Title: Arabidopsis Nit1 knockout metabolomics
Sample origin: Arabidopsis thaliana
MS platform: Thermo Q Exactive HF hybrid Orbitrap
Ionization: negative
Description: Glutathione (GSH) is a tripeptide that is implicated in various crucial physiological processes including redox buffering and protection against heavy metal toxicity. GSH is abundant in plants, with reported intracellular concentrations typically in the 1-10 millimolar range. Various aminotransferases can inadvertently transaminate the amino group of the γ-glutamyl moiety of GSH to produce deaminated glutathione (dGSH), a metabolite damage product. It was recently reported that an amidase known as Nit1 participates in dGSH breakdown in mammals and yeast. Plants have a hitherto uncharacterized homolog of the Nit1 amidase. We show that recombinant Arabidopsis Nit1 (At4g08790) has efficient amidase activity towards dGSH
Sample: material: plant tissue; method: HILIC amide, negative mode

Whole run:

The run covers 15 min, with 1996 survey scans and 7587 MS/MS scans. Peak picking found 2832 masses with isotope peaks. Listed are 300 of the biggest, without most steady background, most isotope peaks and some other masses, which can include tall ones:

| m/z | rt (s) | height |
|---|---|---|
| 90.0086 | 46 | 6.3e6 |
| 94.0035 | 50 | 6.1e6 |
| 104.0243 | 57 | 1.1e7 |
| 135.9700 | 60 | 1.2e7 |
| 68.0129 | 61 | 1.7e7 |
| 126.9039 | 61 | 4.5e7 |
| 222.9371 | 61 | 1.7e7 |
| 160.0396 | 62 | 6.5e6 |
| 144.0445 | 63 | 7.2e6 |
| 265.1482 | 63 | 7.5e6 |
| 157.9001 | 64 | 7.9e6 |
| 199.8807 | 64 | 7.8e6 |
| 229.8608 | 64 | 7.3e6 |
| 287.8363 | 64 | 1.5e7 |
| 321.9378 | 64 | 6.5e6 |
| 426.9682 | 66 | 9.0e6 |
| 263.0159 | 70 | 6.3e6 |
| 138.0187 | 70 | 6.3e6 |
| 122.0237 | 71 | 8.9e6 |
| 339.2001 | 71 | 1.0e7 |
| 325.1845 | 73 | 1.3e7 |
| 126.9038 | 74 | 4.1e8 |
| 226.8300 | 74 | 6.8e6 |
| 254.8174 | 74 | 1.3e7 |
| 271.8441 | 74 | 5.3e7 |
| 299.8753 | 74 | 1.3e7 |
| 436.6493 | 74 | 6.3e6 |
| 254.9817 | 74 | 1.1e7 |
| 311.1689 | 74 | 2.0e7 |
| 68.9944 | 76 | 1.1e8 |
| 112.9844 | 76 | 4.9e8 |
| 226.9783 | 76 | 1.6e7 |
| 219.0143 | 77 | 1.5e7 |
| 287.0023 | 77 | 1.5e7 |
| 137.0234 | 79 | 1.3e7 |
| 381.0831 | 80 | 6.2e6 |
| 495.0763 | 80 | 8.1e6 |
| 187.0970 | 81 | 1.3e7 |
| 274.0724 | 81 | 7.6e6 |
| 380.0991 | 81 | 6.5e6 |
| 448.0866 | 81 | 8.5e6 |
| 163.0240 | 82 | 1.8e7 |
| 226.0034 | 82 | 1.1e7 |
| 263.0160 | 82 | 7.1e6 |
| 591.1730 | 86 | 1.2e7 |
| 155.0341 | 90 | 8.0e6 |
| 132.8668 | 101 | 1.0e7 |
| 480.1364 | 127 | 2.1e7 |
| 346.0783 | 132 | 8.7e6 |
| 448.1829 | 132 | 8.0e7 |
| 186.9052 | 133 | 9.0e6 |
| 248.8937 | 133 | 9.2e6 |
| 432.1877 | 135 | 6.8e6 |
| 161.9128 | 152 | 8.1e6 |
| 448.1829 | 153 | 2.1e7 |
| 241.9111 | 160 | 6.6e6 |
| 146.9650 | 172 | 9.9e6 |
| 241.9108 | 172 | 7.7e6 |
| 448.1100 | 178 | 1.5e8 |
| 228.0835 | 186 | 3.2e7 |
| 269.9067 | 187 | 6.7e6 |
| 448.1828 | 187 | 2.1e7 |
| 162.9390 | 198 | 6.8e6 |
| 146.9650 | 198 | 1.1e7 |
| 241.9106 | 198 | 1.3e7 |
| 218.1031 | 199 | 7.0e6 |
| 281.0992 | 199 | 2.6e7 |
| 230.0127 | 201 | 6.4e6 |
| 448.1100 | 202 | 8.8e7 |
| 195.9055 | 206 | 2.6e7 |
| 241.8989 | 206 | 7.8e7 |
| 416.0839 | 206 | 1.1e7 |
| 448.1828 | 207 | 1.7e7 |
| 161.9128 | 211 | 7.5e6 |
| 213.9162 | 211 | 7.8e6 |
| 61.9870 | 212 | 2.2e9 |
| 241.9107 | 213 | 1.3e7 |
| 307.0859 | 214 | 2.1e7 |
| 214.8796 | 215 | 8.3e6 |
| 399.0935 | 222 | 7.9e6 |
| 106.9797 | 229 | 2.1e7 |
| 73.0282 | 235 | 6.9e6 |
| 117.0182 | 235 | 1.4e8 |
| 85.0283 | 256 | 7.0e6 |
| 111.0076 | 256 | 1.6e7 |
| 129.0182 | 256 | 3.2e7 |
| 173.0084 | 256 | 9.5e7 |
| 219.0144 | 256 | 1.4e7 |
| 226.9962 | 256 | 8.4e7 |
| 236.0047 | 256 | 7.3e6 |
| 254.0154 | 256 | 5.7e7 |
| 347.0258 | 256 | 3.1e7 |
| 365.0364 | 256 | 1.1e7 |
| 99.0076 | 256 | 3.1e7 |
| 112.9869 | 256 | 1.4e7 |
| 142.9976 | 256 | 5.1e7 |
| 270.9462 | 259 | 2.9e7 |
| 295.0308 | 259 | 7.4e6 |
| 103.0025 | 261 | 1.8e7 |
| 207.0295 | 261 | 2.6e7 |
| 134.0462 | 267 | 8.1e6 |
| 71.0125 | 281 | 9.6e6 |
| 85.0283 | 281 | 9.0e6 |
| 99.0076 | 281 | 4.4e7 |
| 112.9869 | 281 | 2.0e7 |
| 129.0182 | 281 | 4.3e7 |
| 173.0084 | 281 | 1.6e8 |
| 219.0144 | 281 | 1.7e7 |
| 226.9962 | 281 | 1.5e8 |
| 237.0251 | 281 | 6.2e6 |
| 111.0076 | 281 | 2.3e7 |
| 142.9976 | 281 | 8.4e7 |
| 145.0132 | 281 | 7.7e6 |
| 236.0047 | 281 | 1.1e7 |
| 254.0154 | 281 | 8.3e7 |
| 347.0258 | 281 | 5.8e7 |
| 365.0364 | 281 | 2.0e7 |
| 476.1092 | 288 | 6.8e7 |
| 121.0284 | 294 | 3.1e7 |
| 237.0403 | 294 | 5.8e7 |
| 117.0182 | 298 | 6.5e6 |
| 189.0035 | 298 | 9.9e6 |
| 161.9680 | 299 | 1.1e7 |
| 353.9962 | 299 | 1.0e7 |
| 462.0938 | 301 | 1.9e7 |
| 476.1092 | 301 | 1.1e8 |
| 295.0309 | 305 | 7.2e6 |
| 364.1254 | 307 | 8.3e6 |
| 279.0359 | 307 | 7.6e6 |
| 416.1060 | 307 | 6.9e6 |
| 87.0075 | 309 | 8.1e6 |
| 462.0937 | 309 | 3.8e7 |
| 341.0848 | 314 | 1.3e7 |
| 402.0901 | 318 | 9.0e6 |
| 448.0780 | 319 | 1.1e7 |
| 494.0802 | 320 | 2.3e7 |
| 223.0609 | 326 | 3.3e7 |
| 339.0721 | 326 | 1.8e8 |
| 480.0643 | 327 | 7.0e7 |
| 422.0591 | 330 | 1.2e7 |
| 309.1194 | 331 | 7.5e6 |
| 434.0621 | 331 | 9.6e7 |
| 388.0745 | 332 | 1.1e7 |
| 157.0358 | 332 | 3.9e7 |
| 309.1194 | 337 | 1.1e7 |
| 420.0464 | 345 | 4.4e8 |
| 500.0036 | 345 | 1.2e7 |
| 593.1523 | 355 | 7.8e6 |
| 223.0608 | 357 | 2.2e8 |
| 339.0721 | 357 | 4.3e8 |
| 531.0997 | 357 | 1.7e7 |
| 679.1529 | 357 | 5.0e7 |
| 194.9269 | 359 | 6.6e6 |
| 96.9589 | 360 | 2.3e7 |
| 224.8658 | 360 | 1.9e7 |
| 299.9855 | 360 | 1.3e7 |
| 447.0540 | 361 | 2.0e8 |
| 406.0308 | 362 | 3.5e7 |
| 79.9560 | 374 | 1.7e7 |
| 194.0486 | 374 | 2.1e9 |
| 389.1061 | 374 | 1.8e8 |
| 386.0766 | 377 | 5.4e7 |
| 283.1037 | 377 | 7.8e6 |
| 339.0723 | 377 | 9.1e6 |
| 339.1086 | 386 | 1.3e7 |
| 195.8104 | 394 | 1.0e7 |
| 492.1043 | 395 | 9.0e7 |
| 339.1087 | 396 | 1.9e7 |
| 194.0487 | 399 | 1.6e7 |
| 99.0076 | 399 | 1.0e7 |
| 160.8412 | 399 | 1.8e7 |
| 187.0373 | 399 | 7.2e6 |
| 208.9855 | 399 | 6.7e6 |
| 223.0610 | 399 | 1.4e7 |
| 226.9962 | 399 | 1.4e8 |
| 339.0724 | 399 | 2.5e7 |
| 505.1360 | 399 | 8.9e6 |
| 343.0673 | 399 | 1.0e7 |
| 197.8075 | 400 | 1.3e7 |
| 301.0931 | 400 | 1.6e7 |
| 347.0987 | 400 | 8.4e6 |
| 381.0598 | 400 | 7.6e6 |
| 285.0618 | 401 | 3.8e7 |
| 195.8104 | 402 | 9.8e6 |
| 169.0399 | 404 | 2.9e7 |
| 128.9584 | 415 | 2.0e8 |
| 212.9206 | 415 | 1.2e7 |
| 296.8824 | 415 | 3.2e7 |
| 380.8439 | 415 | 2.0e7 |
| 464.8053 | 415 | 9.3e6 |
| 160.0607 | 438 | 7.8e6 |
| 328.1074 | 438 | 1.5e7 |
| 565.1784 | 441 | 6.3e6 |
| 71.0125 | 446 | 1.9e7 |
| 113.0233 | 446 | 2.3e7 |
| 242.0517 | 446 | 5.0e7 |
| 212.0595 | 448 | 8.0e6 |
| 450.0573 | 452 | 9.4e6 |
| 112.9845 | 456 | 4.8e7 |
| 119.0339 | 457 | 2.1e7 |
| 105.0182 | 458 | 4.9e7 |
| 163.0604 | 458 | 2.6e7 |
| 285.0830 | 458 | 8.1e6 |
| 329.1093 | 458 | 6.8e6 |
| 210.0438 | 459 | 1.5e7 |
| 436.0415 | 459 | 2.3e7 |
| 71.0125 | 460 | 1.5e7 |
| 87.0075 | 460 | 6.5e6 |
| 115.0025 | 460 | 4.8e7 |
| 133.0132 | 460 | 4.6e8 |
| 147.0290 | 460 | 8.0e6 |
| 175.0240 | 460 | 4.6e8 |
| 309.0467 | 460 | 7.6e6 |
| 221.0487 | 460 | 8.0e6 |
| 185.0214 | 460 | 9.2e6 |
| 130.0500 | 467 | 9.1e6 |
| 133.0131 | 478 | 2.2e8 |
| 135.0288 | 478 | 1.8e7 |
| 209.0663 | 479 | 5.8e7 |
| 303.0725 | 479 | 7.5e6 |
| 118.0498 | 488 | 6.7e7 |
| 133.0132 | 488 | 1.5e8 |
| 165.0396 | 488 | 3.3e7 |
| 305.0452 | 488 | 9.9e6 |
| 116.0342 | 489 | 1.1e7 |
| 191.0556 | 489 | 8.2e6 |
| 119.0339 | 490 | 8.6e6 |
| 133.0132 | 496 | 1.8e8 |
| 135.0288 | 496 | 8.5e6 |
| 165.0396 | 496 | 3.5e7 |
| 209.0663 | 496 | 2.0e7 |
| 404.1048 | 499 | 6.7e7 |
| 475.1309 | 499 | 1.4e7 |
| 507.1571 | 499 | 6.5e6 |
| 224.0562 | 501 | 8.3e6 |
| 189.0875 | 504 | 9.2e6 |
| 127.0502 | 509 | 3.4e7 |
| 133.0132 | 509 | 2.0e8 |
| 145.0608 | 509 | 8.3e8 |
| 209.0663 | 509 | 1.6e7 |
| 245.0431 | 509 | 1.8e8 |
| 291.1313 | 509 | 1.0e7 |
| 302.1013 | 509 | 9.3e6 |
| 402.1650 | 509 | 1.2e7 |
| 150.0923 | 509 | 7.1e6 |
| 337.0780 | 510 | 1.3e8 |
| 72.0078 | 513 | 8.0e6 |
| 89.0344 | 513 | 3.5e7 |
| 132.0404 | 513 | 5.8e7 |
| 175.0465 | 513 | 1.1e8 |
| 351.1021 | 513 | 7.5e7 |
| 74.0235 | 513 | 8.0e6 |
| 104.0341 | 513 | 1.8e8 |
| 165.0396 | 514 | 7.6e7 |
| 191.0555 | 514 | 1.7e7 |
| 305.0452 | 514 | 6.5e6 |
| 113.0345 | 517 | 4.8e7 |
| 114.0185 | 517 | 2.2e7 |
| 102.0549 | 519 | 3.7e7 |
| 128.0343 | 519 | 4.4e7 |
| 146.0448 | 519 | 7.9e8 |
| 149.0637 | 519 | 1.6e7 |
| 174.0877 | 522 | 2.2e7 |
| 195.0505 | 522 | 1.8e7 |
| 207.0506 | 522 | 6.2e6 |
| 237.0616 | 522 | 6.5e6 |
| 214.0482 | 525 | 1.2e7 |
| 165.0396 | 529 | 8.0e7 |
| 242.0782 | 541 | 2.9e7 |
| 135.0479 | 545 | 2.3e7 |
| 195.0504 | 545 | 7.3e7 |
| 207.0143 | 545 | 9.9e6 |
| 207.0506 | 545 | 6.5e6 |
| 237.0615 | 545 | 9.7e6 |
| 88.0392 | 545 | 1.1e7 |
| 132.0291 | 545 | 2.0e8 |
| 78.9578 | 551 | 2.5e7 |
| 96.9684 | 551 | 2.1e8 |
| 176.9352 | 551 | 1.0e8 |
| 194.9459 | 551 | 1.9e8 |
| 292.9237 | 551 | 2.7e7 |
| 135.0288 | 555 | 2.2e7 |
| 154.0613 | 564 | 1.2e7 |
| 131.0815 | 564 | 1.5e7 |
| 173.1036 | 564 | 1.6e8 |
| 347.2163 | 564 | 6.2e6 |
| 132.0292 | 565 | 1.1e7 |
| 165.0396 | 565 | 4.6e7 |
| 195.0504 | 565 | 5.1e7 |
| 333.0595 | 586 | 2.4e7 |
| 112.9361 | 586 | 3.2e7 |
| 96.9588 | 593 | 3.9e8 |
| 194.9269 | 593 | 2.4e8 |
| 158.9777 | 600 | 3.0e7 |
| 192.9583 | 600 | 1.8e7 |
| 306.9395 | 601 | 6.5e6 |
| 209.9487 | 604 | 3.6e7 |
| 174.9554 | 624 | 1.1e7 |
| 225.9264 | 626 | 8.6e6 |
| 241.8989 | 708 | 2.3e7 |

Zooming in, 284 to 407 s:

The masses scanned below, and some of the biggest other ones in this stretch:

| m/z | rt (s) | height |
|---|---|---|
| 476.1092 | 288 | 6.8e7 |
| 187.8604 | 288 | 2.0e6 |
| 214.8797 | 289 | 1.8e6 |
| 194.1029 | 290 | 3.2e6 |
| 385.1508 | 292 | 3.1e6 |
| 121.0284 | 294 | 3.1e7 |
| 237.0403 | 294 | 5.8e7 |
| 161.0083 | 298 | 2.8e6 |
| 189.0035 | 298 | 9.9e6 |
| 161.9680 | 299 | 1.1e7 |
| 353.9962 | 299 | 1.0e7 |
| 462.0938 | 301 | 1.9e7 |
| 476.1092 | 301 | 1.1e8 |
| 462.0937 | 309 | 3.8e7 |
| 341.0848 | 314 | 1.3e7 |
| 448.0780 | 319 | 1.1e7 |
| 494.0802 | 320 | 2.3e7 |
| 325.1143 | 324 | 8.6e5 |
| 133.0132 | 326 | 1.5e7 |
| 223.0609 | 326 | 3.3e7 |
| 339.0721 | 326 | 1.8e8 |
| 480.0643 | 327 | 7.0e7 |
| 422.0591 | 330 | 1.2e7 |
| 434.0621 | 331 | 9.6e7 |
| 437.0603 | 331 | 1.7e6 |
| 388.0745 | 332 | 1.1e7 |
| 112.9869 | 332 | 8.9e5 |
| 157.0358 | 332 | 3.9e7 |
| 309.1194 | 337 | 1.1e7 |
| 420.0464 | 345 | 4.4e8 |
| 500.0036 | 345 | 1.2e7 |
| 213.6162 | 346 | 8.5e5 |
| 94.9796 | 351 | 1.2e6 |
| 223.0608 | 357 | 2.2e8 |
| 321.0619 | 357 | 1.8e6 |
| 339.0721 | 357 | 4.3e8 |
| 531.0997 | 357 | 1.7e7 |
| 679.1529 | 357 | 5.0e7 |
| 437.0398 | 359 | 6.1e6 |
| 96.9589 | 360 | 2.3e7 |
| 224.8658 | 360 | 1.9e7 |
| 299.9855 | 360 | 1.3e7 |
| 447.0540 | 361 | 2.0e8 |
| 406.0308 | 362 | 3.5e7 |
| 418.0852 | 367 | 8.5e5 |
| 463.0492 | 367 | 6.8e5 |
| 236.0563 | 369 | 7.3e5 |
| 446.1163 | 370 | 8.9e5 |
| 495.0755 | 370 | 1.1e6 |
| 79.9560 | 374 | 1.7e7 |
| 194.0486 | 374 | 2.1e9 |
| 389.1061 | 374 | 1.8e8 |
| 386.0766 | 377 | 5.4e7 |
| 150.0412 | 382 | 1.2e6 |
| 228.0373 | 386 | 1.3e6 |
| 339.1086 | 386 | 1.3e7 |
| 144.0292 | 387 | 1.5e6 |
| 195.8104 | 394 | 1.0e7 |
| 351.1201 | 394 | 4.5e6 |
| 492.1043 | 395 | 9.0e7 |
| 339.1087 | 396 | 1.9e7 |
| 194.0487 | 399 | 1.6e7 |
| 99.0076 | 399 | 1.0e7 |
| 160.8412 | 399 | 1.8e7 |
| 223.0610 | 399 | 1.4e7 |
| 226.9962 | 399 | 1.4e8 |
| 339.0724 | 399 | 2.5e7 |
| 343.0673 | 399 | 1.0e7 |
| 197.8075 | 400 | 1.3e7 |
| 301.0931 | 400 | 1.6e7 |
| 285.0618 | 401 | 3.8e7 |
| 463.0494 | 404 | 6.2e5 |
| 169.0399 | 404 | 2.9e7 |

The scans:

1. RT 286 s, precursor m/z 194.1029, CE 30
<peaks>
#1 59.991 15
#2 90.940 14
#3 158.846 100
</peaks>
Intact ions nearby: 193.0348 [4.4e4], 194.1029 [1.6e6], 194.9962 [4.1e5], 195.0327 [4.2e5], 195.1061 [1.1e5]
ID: Ion formula probably C7H16NO5-.

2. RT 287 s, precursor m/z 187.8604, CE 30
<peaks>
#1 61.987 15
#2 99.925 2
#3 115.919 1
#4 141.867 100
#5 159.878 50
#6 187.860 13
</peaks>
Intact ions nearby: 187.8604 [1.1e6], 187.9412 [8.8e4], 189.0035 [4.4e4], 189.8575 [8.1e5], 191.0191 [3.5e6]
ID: Reads as inorganic or metal-containing ion. (p = 0.80)

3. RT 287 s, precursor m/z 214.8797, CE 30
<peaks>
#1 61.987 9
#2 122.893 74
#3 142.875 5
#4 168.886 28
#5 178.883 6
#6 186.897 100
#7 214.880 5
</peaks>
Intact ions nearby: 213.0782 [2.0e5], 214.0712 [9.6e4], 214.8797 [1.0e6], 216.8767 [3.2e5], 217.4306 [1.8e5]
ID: Reads as inorganic or metal-containing ion. (p = 0.80)

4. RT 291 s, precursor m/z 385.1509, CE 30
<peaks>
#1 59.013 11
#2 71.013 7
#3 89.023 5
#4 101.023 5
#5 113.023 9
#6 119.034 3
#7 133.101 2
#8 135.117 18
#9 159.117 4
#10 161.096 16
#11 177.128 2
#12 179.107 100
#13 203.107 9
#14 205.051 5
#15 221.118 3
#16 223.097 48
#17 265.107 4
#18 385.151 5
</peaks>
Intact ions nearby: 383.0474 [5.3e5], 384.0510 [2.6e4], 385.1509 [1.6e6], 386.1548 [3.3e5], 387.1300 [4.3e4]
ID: Likely formula C18H26O9 ([M-H]-, ion C18H25O9-). (p = 0.98).
Annotated peaks:
- 59.013 C2H3O2-
- 71.013 C3H3O2-
- 89.023 C3H5O3-
- 101.023 C4H5O3-
- 113.023 C5H5O3-
- 135.117 C10H15-
- 159.117 C12H15-
- 161.096 C11H13O-
- 179.107 C11H15O2-
- 385.151 C18H25O9- (precursor)

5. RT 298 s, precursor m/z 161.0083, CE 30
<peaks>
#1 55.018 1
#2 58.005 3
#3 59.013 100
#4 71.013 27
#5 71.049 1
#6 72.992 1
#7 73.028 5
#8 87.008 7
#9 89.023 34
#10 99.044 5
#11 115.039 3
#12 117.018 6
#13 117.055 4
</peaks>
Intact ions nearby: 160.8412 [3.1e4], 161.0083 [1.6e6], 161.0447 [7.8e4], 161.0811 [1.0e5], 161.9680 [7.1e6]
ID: Ion formula probably C5H5O6-. (p = 0.84).
Annotated peaks:
- 59.013 C2H3O2-
- 71.013 C3H3O2-
- 73.028 C3H5O2-
- 87.008 C3H3O3-
- 89.023 C3H5O3-
- 117.018 C4H5O4-

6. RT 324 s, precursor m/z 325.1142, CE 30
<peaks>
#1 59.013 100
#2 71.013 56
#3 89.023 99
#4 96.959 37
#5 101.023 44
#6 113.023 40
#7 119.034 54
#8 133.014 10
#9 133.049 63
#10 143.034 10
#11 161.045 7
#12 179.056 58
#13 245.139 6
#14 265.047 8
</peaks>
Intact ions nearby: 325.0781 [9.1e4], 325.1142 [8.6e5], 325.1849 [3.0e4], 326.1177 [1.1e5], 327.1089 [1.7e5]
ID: The ion is C12H21O10-. (p = 1.00).
Annotated peaks:
- 59.013 C2H3O2-
- 71.013 C3H3O2-
- 89.023 C3H5O3-
- 101.023 C4H5O3-
- 113.023 C5H5O3-
- 119.034 C4H7O4-
- 133.014 C4H5O5-
- 133.049 C5H9O4-
- 143.034 C6H7O4-
- 161.045 C6H9O5-
- 179.056 C6H11O6-

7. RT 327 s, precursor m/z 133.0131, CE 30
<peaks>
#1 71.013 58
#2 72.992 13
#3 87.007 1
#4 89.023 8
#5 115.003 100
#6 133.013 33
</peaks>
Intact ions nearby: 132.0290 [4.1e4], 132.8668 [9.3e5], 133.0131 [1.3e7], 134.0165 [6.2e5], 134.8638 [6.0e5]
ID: Malic acid, C4H6O5, [M-H]-, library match (level 2). SMILES O=C(O)CC(O)C(=O)O.
Annotated peaks:
- 71.013 C3H3O2-
- 72.992 C2HO3-
- 87.007 C3H3O3-
- 89.023 C3H5O3-
- 115.003 C4H3O4-
- 133.013 C4H5O5- (precursor)

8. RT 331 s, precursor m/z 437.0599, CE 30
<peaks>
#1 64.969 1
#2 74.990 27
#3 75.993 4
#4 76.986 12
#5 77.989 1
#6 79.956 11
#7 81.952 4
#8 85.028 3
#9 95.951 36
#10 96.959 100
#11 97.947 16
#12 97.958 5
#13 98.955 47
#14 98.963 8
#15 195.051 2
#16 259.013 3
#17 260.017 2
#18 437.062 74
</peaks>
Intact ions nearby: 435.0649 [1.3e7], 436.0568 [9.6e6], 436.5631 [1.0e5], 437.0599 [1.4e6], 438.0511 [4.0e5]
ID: Reads as inorganic or metal-containing ion. (p = 0.80)

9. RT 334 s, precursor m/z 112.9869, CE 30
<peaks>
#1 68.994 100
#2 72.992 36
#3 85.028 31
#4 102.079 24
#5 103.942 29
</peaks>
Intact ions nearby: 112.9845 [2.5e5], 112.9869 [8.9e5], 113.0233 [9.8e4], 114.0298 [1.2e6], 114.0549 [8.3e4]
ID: By mass alone: 72.992 C2HO3-. Formula: undetermined. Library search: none.

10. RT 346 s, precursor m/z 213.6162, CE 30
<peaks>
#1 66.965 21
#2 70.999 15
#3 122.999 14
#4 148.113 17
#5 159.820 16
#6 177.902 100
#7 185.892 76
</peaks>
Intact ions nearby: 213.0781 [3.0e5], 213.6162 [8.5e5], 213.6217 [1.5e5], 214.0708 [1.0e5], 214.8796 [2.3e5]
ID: Reads as inorganic or metal-containing ion. (p = 0.65)

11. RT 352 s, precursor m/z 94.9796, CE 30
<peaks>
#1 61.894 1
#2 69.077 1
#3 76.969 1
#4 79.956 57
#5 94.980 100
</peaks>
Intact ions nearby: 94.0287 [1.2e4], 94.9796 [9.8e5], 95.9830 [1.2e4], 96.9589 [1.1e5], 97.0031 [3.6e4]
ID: Reads as inorganic or metal-containing ion. (p = 0.65)

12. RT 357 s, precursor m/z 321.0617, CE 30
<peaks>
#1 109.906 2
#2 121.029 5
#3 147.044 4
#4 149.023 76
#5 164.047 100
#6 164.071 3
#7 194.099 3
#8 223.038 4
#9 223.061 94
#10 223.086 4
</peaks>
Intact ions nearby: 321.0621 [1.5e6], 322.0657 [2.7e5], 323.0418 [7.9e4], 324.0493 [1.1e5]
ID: Likely formula C15H14O8 ([M-H]-, ion C15H13O8-). (p = 0.98). Class: Cinnamic acids and derivatives.
Candidates, with the chance of each:
- Sinapoyl malate, COc1cc(C=CC(=O)OC(CC(=O)O)C(=O)O)cc(OC)c1O as [M-H-H2O]- 15%
- COc1cc(C=CC(=O)O)cc(OC)c1OC(=O)C=CC(=O)O as [M-H]- (in silico) 15%
- other 70%
Annotated peaks:
- 121.029 C7H5O2-
- 147.044 C9H7O2-
- 149.023 C8H5O3-
- 164.047 C9H8O3-•

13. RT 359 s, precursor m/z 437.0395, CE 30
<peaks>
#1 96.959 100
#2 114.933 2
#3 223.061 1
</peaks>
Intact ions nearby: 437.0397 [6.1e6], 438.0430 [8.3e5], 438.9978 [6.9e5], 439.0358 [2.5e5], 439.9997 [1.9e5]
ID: The ion is C15H17O13S-. Another ion of the same compound would help confirm this. (p = 0.92).
Annotated peaks:
- 96.959 HO4S-

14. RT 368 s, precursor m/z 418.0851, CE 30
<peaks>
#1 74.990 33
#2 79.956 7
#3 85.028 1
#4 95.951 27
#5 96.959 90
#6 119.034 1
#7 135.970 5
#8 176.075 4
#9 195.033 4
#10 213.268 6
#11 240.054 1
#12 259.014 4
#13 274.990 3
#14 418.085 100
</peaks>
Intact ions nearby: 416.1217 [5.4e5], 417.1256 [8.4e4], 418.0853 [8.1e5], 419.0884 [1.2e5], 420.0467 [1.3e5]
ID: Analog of 2-Hydroxy-3-butenyl-glucosinolate (C=CC(O)CC(=NOS(=O)(=O)O)SC1OC(CO)C(O)C(O)C1O); mass difference +30.0470, +C2H6. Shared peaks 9, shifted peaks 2. So [M-H]- of C13H25NO10S2. The scaffold is a hypothesis.
Annotated peaks:
- 74.990 C2H3OS-
- 96.959 HO4S-
- 119.034 C4H7O4-
- 135.970 C2H2NO4S-
- 176.075 C7H14NO2S-
- 195.033 C6H11O5S-
- 240.054 C7H14NO6S-
- 418.085 C13H24NO10S2- (precursor)

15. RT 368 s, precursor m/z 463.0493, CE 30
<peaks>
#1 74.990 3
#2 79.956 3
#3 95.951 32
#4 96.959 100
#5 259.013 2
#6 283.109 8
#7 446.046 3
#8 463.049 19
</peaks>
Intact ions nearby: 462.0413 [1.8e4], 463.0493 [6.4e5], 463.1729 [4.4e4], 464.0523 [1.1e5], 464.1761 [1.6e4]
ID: Likely formula C16H20N2O10S2 ([M-H]-, ion C16H19N2O10S2-). (p = 0.95).
Candidates for C16H20N2O10S2 [M-H]-, with the chance of each:
- 4-Hydroxy-3-indolylmethylglucosinolate, O=S(=O)(O)ON=C(Cc1c[nH]c2cccc(O)c12)SC1OC(CO)C(O)C(O)C1O 13%
- O=S(=O)(O)ON=C(Cc1cc2c(O)cccc2[nH]1)SC1OC(CO)C(O)C(O)C1O 5%
- O=S(=O)(O)ON=C(Cc1cn(O)c2ccccc12)SC1OC(CO)C(O)C(O)C1O 3%
- other 79%
Annotated peaks:
- 96.959 HO4S-
- 283.109 C13H19N2O3S-
- 463.049 C16H19N2O10S2- (precursor)

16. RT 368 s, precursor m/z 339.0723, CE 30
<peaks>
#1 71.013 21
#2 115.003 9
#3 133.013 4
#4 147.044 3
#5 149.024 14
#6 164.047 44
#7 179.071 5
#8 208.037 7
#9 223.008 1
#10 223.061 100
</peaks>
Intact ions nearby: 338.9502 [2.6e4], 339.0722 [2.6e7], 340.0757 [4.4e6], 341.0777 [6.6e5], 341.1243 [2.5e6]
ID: C15H16O9, seen as [M-H]-. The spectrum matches Sinapoyl malate, COc1cc(C=CC(=O)OC(CC(=O)O)C(=O)O)cc(OC)c1O (MSI level 2). Belongs to Cinnamic acids and derivatives.
Annotated peaks:
- 71.013 C3H3O2-
- 115.003 C4H3O4-
- 133.013 C4H5O5-
- 147.044 C9H7O2-
- 149.024 C8H5O3-
- 164.047 C9H8O3-•
- 179.071 C10H11O3-

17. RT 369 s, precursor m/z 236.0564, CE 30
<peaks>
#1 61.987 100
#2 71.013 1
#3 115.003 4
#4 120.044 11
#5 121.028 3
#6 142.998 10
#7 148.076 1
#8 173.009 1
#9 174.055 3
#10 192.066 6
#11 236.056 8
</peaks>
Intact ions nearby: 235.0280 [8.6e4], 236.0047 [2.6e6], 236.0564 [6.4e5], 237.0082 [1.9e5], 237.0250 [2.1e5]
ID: The ion is C11H10NO5-. (p = 0.99).
Annotated peaks:
- 115.003 C4H3O4-
- 120.044 C7H6NO-
- 142.998 C5H3O5-
- 192.066 C10H10NO3-
- 236.056 C11H10NO5- (precursor)

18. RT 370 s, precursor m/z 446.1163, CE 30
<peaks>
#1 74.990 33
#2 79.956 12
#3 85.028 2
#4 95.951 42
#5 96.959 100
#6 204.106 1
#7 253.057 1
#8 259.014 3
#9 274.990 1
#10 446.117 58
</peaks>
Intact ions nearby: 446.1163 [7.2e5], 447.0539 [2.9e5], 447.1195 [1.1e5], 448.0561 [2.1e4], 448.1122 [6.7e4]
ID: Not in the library, but it fragments like 7-methylthioheptyl glucosinolate (CSCCCCCCCC(=NOS(=O)(=O)O)SC1OC(CO)C(O)C(O)C1O) offset by -15.9772 = +O -S. 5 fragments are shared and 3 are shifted. So [M-H]- of C15H29NO10S2. The link is tentative.
Annotated peaks:
- 74.990 C2H3OS-
- 85.028 C4H5O2-
- 96.959 HO4S-
- 204.106 C9H18NO2S-
- 253.057 C9H17O4S2-
- 446.117 C15H28NO10S2- (precursor)

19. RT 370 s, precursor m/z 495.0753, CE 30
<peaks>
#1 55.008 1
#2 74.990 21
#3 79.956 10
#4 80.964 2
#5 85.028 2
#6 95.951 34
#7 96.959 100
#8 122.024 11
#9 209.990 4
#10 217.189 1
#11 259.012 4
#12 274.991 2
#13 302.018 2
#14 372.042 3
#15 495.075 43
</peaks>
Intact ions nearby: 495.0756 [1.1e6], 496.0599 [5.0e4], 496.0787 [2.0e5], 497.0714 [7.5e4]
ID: Likely formula C17H24N2O11S2 ([M-H]-, ion C17H23N2O11S2-). (p = 0.90).
Candidates for C17H24N2O11S2 [M-H]-, with the chance of each:
- O=C(OCCCCC(=NOS(=O)(=O)O)SC1OC(CO)C(O)C(O)C1O)c1cccnc1 (in silico) 15%
- other 85%
Annotated peaks:
- 74.990 C2H3OS-
- 96.959 HO4S-
- 122.024 C6H4NO2-
- 495.075 C17H23N2O11S2- (precursor)

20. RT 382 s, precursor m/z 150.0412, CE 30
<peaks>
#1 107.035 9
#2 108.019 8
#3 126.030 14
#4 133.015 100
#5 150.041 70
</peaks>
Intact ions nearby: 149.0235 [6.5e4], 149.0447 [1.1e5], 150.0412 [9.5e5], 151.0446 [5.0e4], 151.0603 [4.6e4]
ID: Tentatively guanine, Nc1nc(O)c2[nH]cnc2n1 (C5H5N5O, [M-H]-). This scan alone may not settle the call. (p = 0.66).
Candidates for C5H5N5O [M-H]-, with the chance of each:
- guanine, Nc1nc(O)c2[nH]cnc2n1 66%
- other 34%
Annotated peaks:
- 107.035 C4H3N4-
- 108.019 C4H2N3O-
- 150.041 C5H4N5O- (precursor)

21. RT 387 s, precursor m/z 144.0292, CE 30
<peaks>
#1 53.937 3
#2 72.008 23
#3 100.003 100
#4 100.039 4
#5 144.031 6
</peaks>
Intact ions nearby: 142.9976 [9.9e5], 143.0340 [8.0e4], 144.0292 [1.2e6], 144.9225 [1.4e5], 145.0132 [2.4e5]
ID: Likely formula C5H7NO4 ([M-H]-, ion C5H6NO4-). (p = 0.98).
Candidates for C5H7NO4 [M-H]-, with the chance of each:
- [(2S,3R)-2-methyl-4-oxooxetan-3-yl]carbamic acid, CC1OC(=O)C1NC(=O)O 35%
- 5-methyl-2-oxo-1,3-oxazolidine-4-carboxylic acid, CC1OC(=O)NC1C(=O)O 28%
- 4-(1-hydroxyethyl)-1,3-oxazolidine-2,5-dione, CC(O)C1NC(=O)OC1=O 4%
- other 33%
Annotated peaks:
- 72.008 C2H2NO2-
- 100.003 C3H2NO3-
- 100.039 C4H6NO2-

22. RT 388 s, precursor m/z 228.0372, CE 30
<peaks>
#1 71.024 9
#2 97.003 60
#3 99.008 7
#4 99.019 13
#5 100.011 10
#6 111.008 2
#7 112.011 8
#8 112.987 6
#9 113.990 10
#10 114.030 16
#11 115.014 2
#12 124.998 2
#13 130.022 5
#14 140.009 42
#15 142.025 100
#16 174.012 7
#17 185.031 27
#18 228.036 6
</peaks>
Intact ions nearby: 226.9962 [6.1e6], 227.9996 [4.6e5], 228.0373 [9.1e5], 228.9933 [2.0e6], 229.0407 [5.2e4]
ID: Ion formula probably C6H6N5O5-. (p = 0.71).
Annotated peaks:
- 71.024 C2H3N2O-
- 97.003 C3HN2O2-
- 99.019 C3H3N2O2-
- 114.030 C3H4N3O2-
- 140.009 C4H2N3O3-
- 142.025 C4H4N3O3-
- 185.031 C5H5N4O4-
- 228.036 C6H6N5O5- (precursor)

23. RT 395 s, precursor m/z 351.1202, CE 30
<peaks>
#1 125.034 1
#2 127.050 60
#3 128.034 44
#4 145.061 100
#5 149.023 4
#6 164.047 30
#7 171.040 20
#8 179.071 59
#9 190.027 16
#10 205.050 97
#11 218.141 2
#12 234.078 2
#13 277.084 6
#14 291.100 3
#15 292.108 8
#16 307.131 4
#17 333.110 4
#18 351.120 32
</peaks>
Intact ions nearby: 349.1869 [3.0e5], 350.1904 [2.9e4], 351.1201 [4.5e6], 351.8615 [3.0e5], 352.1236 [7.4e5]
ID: The ion is C16H19N2O7-. (p = 1.00).
Annotated peaks:
- 127.050 C5H7N2O2-
- 128.034 C5H6NO3-
- 145.061 C5H9N2O3-
- 164.047 C9H8O3-•
- 171.040 C6H7N2O4-
- 179.071 C10H11O3-
- 205.050 C11H9O4-
- 351.120 C16H19N2O7- (precursor)

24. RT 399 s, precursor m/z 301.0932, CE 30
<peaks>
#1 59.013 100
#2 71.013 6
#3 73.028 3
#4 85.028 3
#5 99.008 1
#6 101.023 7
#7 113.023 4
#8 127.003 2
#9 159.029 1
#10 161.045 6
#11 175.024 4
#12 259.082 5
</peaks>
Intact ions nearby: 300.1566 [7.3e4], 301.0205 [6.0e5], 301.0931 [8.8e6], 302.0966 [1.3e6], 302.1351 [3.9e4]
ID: The ion is C13H17O8-. (p = 0.98).
Annotated peaks:
- 59.013 C2H3O2-
- 71.013 C3H3O2-
- 101.023 C4H5O3-
- 113.023 C5H5O3-
- 161.045 C6H9O5-
- 175.024 C6H7O6-

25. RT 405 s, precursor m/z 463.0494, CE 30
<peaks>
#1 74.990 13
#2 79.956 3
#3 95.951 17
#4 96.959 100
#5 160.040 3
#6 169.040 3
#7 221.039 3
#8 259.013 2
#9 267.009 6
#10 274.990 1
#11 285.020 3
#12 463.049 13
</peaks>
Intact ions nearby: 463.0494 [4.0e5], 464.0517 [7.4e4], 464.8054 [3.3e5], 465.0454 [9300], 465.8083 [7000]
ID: Likely formula C16H20N2O10S2 ([M-H]-, ion C16H19N2O10S2-). (p = 0.95). Class: Organooxygen compounds.
Candidates for C16H20N2O10S2 [M-H]-, with the chance of each:
- 4-Hydroxy-3-indolylmethylglucosinolate, O=S(=O)(O)ON=C(Cc1c[nH]c2cccc(O)c12)SC1OC(CO)C(O)C(O)C1O 13%
- O=S(=O)(O)ON=C(Cc1cc2c(O)cccc2[nH]1)SC1OC(CO)C(O)C(O)C1O 5%
- O=S(=O)(O)ON=C(Cc1cn(O)c2ccccc12)SC1OC(CO)C(O)C(O)C1O 3%
- other 79%
Annotated peaks:
- 74.990 C2H3OS-
- 96.959 HO4S-
- 463.049 C16H19N2O10S2- (precursor)

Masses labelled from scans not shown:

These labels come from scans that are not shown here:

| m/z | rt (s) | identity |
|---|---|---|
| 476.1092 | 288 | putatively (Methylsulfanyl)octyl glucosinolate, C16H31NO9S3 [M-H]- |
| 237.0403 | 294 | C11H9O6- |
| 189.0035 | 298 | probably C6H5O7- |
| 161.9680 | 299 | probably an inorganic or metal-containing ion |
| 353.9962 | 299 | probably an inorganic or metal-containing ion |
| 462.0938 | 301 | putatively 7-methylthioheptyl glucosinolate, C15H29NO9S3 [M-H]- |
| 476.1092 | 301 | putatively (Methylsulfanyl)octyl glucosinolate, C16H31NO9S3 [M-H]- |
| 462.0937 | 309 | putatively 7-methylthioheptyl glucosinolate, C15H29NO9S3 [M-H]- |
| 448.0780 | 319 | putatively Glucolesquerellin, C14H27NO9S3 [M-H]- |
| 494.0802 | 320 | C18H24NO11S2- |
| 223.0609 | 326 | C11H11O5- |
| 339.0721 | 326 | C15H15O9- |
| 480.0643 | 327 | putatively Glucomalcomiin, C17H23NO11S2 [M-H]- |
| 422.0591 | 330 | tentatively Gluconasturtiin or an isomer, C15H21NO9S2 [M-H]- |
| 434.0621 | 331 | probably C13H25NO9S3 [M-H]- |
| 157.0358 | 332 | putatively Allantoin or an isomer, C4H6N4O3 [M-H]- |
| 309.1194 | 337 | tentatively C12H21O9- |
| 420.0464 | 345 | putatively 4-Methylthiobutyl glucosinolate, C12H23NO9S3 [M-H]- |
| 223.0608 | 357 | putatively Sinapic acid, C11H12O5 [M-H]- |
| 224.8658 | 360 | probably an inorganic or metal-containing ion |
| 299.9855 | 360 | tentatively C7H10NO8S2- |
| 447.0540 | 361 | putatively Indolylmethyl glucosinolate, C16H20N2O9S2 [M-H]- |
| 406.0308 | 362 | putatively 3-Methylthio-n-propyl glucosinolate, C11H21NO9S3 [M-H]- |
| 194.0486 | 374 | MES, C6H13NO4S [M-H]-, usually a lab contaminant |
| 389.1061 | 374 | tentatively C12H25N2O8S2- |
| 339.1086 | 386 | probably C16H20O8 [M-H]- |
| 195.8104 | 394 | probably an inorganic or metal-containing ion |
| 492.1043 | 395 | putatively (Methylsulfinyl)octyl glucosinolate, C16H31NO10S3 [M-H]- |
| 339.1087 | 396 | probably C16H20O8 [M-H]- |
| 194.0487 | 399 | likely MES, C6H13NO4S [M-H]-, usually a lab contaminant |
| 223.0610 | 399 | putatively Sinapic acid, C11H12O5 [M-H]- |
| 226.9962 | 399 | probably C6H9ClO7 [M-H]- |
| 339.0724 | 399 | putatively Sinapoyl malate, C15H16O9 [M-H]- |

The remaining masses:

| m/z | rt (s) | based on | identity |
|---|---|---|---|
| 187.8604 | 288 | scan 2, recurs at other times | probably an inorganic or metal-containing ion (perhaps background, or a peak's tail) |
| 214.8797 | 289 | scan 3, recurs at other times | probably an inorganic or metal-containing ion (perhaps background, or a peak's tail) |
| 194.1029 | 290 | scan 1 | tentatively C7H16NO5- |
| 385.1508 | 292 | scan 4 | probably C18H26O9 [M-H]- |
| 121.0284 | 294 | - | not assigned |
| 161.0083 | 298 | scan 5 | tentatively C5H5O6- |
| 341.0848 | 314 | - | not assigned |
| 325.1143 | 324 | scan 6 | C12H21O10- |
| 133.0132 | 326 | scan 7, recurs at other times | putatively Malic acid, C4H6O5 [M-H]- (perhaps background, or a peak's tail) |
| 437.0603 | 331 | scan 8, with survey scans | probably an isotope peak of 434.0621 |
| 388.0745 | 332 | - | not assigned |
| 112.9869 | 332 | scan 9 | not assigned |
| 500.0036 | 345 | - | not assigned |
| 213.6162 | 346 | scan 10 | probably an inorganic or metal-containing ion |
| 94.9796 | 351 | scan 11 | probably an inorganic or metal-containing ion |
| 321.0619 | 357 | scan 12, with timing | probably [M-H-H2O]- of the molecule that gives 339.0721 (putatively Sinapoyl malate) |
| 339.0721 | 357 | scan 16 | putatively Sinapoyl malate, C15H16O9 [M-H]- |
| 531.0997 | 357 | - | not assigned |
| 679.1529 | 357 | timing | probably [2M-H]- of the molecule that gives 339.0721 (putatively Sinapoyl malate) |
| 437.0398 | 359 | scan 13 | probably C15H17O13S- |
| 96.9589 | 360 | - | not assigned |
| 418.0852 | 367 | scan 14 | probably C13H25NO10S2 [M-H]- |
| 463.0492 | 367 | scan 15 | probably C16H20N2O10S2 [M-H]- |
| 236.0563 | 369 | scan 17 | C11H10NO5- |
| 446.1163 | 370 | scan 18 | probably C15H29NO10S2 [M-H]- |
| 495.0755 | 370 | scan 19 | probably C17H24N2O11S2 [M-H]- |
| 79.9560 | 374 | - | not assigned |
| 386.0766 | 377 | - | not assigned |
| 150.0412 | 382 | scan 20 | tentatively guanine, C5H5N5O [M-H]- |
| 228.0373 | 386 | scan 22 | tentatively C6H6N5O5- |
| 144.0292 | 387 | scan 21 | probably C5H7NO4 [M-H]- |
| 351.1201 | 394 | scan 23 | C16H19N2O7- |
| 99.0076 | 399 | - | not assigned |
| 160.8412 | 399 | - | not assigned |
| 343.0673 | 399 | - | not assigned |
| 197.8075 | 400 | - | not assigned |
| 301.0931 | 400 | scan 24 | C13H17O8- |
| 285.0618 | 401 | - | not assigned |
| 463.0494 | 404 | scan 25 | probably C16H20N2O10S2 [M-H]- |
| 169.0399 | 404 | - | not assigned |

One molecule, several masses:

- At 357 s, 3 masses probably come from one molecule, putatively Sinapoyl malate (C15H16O9): 339.0721 [M-H]-, 321.0619 [M-H-H2O]- and 679.1529 [2M-H]-.